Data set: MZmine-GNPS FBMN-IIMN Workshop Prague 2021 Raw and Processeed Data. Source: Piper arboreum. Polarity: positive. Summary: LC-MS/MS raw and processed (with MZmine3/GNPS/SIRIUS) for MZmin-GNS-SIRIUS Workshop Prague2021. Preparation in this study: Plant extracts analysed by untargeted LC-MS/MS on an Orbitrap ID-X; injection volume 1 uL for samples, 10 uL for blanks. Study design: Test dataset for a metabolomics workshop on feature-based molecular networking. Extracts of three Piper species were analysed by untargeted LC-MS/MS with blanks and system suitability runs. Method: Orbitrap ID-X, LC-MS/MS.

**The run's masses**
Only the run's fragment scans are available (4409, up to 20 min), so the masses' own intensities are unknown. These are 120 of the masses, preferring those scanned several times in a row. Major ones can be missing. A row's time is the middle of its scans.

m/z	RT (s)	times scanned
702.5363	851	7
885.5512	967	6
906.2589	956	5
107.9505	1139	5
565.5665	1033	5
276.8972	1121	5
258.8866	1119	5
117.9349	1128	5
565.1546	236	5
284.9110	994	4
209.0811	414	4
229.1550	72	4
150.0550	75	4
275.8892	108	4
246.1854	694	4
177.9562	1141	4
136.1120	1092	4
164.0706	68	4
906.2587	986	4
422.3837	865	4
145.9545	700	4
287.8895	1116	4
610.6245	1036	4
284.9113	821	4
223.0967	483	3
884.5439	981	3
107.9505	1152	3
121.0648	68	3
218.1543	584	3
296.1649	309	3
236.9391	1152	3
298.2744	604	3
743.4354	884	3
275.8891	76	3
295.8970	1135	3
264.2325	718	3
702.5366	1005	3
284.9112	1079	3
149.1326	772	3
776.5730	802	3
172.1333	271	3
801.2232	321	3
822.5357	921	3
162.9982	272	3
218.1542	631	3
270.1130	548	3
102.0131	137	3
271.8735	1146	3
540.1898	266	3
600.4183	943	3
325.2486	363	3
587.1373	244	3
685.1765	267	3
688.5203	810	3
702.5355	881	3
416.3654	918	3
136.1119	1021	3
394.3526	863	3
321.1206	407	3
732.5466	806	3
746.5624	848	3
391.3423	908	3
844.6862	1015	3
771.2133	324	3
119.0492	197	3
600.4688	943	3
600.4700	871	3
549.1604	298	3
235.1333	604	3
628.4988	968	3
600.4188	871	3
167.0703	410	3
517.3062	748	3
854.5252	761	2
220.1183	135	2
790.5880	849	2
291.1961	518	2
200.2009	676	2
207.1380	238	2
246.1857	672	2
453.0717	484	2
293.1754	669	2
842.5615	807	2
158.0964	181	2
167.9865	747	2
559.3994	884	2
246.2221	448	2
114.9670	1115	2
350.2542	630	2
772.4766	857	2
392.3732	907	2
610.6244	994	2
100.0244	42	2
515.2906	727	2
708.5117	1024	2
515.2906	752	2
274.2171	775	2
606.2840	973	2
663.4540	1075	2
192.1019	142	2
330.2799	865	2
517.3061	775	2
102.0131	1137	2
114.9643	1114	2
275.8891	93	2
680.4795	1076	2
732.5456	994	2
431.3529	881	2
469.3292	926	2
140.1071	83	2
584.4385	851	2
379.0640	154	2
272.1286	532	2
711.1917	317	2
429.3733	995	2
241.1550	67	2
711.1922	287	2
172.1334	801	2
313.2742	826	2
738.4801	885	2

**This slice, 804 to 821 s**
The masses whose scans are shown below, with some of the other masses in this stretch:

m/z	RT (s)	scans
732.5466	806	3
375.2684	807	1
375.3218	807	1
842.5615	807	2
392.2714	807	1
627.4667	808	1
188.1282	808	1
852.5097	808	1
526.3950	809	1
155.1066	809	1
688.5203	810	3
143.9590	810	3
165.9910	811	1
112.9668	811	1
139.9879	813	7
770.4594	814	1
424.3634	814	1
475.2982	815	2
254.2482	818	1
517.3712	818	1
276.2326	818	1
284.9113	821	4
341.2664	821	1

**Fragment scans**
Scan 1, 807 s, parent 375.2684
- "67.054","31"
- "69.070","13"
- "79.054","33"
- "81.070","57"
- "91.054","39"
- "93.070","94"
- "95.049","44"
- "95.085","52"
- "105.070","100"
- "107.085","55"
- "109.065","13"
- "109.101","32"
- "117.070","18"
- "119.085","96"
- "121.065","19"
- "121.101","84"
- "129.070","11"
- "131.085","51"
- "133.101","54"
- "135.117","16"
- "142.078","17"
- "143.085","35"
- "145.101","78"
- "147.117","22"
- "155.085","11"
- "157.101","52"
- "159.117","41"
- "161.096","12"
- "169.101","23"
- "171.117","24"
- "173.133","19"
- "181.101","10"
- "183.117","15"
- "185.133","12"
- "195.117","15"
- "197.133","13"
Ion formula probably C27H35O+. Estimated probability 0.74.
Possible structures (probability): 3-hydroxy-10'-apo-alpha-carotenal, CC(C=CC=O)=CC=CC=C(C)C=CC=C(C)C=CC1C(C)=CC(O)CC1(C)C as [M+H-H2O]+, p=13%; CC(C=CC=O)=CC=CC=C(C)C=CC=C(C)C=CC1C(C)=CC=CC1(C)C as [M+H]+ (in silico), p=9%; something else, p=78%
Peak formulas, by exact mass: 197.133 = C15H17+ (C12H18O lost); 195.117 = C15H15+ (C12H20O lost); 185.133 = C14H17+ (C13H18O lost); 183.117 = C14H15+ (C13H20O lost); 181.101 = C14H13+ (C13H22O lost); 173.133 = C13H17+; 171.117 = C13H15+; 169.101 = C13H13+; 161.096 = C11H13O+; 159.117 = C12H15+; 157.101 = C12H13+; 155.085 = C12H11+; 147.117 = C11H15+; 145.101 = C11H13+; 143.085 = C11H11+; 142.078 = C11H10+•; 135.117 = C10H15+; 133.101 = C10H13+; 131.085 = C10H11+; 129.070 = C10H9+; 121.101 = C9H13+; 121.065 = C8H9O+; 119.085 = C9H11+; 117.070 = C9H9+; 109.101 = C8H13+; 109.065 = C7H9O+; 107.085 = C8H11+; 105.070 = C8H9+; 95.085 = C7H11+; 95.049 = C6H7O+; 93.070 = C7H9+; 91.054 = C7H7+; 81.070 = C6H9+; 79.054 = C6H7+; 69.070 = C5H9+; 67.054 = C5H7+

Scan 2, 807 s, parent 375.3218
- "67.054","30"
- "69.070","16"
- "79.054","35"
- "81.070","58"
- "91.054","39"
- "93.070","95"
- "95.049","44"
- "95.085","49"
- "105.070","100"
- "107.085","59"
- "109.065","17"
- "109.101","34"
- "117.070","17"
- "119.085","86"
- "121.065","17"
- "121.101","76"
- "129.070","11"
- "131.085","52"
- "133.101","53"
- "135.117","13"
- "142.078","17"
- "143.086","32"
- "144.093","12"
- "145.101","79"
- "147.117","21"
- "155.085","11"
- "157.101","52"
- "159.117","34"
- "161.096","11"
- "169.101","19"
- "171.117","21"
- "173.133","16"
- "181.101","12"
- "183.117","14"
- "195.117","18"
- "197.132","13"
Small ions: 171.117 C13H15+, 169.101 C13H13+, 159.117 C12H15+, 157.101 C12H13+, 155.085 C12H11+, 147.117 C11H15+, 145.101 C11H13+, 143.086 C11H11+, 135.117 C10H15+, 133.101 C10H13+, 131.085 C10H11+, 129.070 C10H9+, 121.101 C9H13+, 121.065 C8H9O+, 119.085 C9H11+, 117.070 C9H9+, 109.101 C8H13+, 109.065 C7H9O+, 107.085 C8H11+, 105.070 C8H9+, 95.085 C7H11+, 95.049 C6H7O+, 93.070 C7H9+, 91.054 C7H7+, 81.070 C6H9+, 79.054 C6H7+, 69.070 C5H9+, 67.054 C5H7+. Often a marker: 91.054 (benzyl or tropylium); isomers are possible.

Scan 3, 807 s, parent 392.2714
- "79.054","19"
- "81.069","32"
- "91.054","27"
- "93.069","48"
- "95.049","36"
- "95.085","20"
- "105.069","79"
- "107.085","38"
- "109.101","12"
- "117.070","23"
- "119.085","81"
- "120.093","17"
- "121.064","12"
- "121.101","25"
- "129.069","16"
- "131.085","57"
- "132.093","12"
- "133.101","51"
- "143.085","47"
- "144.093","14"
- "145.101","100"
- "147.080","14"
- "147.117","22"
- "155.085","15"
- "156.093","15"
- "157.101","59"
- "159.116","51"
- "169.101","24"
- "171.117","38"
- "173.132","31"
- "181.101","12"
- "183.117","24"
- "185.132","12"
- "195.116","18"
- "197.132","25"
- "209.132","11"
Candidate ion formulas, none certain: C24H39ClNO+ 0.17. Small ions: 173.132 C13H17+, 171.117 C13H15+, 169.101 C13H13+, 159.116 C12H15+, 157.101 C12H13+, 155.085 C12H11+, 147.117 C11H15+, 145.101 C11H13+, 143.085 C11H11+, 133.101 C10H13+, 131.085 C10H11+, 129.069 C10H9+, 121.101 C9H13+, 121.064 C8H9O+, 119.085 C9H11+, 117.070 C9H9+, 109.101 C8H13+, 107.085 C8H11+, 105.069 C8H9+, 95.085 C7H11+, 95.049 C6H7O+, 93.069 C7H9+, 91.054 C7H7+, 81.069 C6H9+, 79.054 C6H7+. Often a marker: 91.054 (benzyl or tropylium); isomers are possible.

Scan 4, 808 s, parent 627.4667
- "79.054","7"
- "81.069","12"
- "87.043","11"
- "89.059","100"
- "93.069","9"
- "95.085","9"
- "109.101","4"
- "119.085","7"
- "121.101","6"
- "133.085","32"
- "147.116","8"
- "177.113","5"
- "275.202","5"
Ion formula probably C32H67O11+. Another ion of the same compound would help confirm this. Estimated probability 0.56.
Peak formulas, by exact mass: 147.116 = C11H15+; 133.085 = C6H13O3+; 121.101 = C9H13+; 119.085 = C9H11+; 109.101 = C8H13+; 95.085 = C7H11+; 93.069 = C7H9+; 89.059 = C4H9O2+; 87.043 = C4H7O2+; 81.069 = C6H9+; 79.054 = C6H7+

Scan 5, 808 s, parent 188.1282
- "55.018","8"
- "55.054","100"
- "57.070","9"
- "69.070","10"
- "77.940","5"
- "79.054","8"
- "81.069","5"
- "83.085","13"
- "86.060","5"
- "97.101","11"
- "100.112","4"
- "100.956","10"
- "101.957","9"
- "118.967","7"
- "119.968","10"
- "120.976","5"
The ion is C9H18NO3+. Estimated probability 1.00.
Peak formulas, by exact mass: 100.112 = C6H14N+ (C3H4O3 lost); 97.101 = C7H13+ (C2H5NO3 lost); 86.060 = C4H8NO+ (C5H10O2 lost); 83.085 = C6H11+ (C3H7NO3 lost); 81.069 = C6H9+ (C3H9NO3 lost); 79.054 = C6H7+; 69.070 = C5H9+ (C4H9NO3 lost); 57.070 = C4H9+ (C5H9NO3 lost); 55.054 = C4H7+ (C5H11NO3 lost); 55.018 = C3H3O+ (C6H15NO2 lost)

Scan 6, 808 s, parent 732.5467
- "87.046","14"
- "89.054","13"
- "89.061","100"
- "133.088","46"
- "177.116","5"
The ion is C36H78NO13+. This scan alone may not settle the call. Much of the strong signal is not assigned to this ion.

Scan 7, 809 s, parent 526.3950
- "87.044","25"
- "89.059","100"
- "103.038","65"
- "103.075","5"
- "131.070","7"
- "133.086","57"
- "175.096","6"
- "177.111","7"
C26H56NO9+; most likely C26H52O9 as [M+NH4]+. No structure assigned. Estimated probability 0.93.
Peak formulas, by exact mass: 177.111 = C8H17O4+; 175.096 = C8H15O4+; 133.086 = C6H13O3+; 131.070 = C6H11O3+; 103.075 = C5H11O2+; 103.038 = C4H7O3+; 89.059 = C4H9O2+; 87.044 = C4H7O2+

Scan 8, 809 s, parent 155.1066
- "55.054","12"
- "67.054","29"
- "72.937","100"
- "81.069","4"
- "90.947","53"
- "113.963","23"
C9H15O2+; most likely C9H14O2 as [M+H]+. No structure assigned. Much of the strong signal is not assigned to this ion.

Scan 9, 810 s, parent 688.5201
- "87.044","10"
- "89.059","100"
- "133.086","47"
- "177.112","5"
C34H74NO12+; most likely C34H70O12 as [M+NH4]+. No structure assigned. Estimated probability 0.88. Likely class: Organooxygen compounds.
Possible structures for C34H70O12 [M+NH4]+ (probability): CCCCCCCCCCCCOCCOCCOCCOCCOCCOCCOCCOCCOCCOCCOCCO, p=36%; CCCCCCCCCCC(C)OCCOCCOCCOCCOCCOCCOCCOCCOCCOCCOCCO (in silico), p=4%; something else, p=60%
Peak formulas, by exact mass: 177.112 = C8H17O4+; 133.086 = C6H13O3+; 89.059 = C4H9O2+; 87.044 = C4H7O2+

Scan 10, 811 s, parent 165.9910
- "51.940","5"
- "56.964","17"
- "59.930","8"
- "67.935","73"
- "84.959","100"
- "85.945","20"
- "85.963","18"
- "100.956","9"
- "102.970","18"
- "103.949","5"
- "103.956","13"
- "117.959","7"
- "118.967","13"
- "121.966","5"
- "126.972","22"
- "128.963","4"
Likely inorganic or metal-containing ion. Estimated probability 0.80.

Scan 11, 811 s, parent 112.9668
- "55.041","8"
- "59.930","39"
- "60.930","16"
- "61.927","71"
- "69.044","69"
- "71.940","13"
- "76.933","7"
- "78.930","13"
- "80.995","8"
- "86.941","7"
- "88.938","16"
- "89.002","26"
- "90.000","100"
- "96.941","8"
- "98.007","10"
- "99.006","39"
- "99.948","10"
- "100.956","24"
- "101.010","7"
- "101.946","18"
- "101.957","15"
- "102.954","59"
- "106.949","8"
Likely inorganic or metal-containing ion. Estimated probability 0.80.

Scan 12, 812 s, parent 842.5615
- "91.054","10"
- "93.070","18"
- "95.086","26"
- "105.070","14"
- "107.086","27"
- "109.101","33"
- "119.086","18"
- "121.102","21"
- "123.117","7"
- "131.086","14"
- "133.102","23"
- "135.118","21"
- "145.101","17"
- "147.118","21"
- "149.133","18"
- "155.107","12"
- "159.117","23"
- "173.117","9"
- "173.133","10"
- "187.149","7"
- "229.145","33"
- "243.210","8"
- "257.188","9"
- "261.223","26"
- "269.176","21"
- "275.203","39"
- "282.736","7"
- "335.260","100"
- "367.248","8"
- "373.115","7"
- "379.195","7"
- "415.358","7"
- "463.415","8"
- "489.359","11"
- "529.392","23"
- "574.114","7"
Small ions: 173.117 C9H17O3+, 145.101 C11H13+, 131.086 C10H11+, 123.117 C9H15+, 109.101 C8H13+, 95.086 C7H11+, 93.070 C7H9+, 91.054 C7H7+.

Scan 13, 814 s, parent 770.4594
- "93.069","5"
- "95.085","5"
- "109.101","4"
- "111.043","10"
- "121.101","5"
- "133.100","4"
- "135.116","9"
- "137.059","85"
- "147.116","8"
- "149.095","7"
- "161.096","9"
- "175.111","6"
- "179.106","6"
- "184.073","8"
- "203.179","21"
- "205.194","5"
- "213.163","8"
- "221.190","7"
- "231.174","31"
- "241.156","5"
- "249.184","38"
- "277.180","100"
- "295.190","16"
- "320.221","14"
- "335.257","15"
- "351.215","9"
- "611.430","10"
Small ions: 149.095 C10H13O+, 147.116 C11H15+, 135.116 C10H15+, 121.101 C9H13+, 95.085 C7H11+.

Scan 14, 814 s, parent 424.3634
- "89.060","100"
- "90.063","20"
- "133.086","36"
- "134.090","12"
[M+NH4]+ of C22H46O6; probably Laureth-5, CCCCCCCCCCCCOCCOCCOCCOCCOCCO or a near isomer. Estimated probability 0.76. Likely class: Organooxygen compounds. This scan alone may not settle the call.

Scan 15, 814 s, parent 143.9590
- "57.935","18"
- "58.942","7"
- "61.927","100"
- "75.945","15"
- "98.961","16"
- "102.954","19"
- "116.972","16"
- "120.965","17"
Likely inorganic or metal-containing ion. Estimated probability 0.80.

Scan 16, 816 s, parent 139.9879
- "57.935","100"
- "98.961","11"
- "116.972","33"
Likely inorganic or metal-containing ion. Estimated probability 0.80.

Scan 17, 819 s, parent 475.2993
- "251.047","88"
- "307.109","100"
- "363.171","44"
Tentatively bis(2,4-ditert-butylphenyl) hydrogen phosphate, CC(C)(C)c1ccc(OP(=O)(O)Oc2ccc(C(C)(C)C)cc2C(C)(C)C)c(C(C)(C)C)c1 (C28H43O4P, [M+H]+). Estimated probability 0.58.
Possible structures for C28H43O4P [M+H]+ (probability): bis(2,4-ditert-butylphenyl) hydrogen phosphate, CC(C)(C)c1ccc(OP(=O)(O)Oc2ccc(C(C)(C)C)cc2C(C)(C)C)c(C(C)(C)C)c1, p=58%; something else, p=42%
Peak formulas, by exact mass: 363.171 = C20H28O4P+ (C8H16 lost); 307.109 = C16H20O4P+ (C12H24 lost); 251.047 = C12H12O4P+

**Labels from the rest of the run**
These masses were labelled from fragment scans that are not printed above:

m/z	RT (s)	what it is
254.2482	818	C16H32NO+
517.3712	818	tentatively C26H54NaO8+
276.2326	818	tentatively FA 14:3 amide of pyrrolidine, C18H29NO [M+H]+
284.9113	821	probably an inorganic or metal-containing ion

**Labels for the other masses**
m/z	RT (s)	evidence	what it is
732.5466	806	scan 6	probably C36H78NO13+ (the spectrum may be mixed)
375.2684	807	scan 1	tentatively C27H35O+
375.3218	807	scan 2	unlabelled
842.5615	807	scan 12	unlabelled
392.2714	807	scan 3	unlabelled
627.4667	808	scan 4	tentatively C32H67O11+
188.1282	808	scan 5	C9H18NO3+
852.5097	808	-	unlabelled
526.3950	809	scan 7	probably C26H52O9 [M+NH4]+
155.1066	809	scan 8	probably C9H14O2 [M+H]+ (the spectrum may be mixed)
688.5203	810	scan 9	probably C34H70O12 [M+NH4]+
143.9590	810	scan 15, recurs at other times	probably an inorganic or metal-containing ion (perhaps background, or a peak's tail)
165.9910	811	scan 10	probably an inorganic or metal-containing ion
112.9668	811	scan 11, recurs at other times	probably an inorganic or metal-containing ion (perhaps background, or a peak's tail)
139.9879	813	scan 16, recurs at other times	probably an inorganic or metal-containing ion (perhaps background, or a peak's tail)
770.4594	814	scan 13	unlabelled
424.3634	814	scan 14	likely Laureth-5 or an isomer, C22H46O6 [M+NH4]+, usually a lab contaminant
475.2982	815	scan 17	tentatively bis(2,4-ditert-butylphenyl) hydrogen phosphate, C28H43O4P [M+H]+, usually a lab contaminant
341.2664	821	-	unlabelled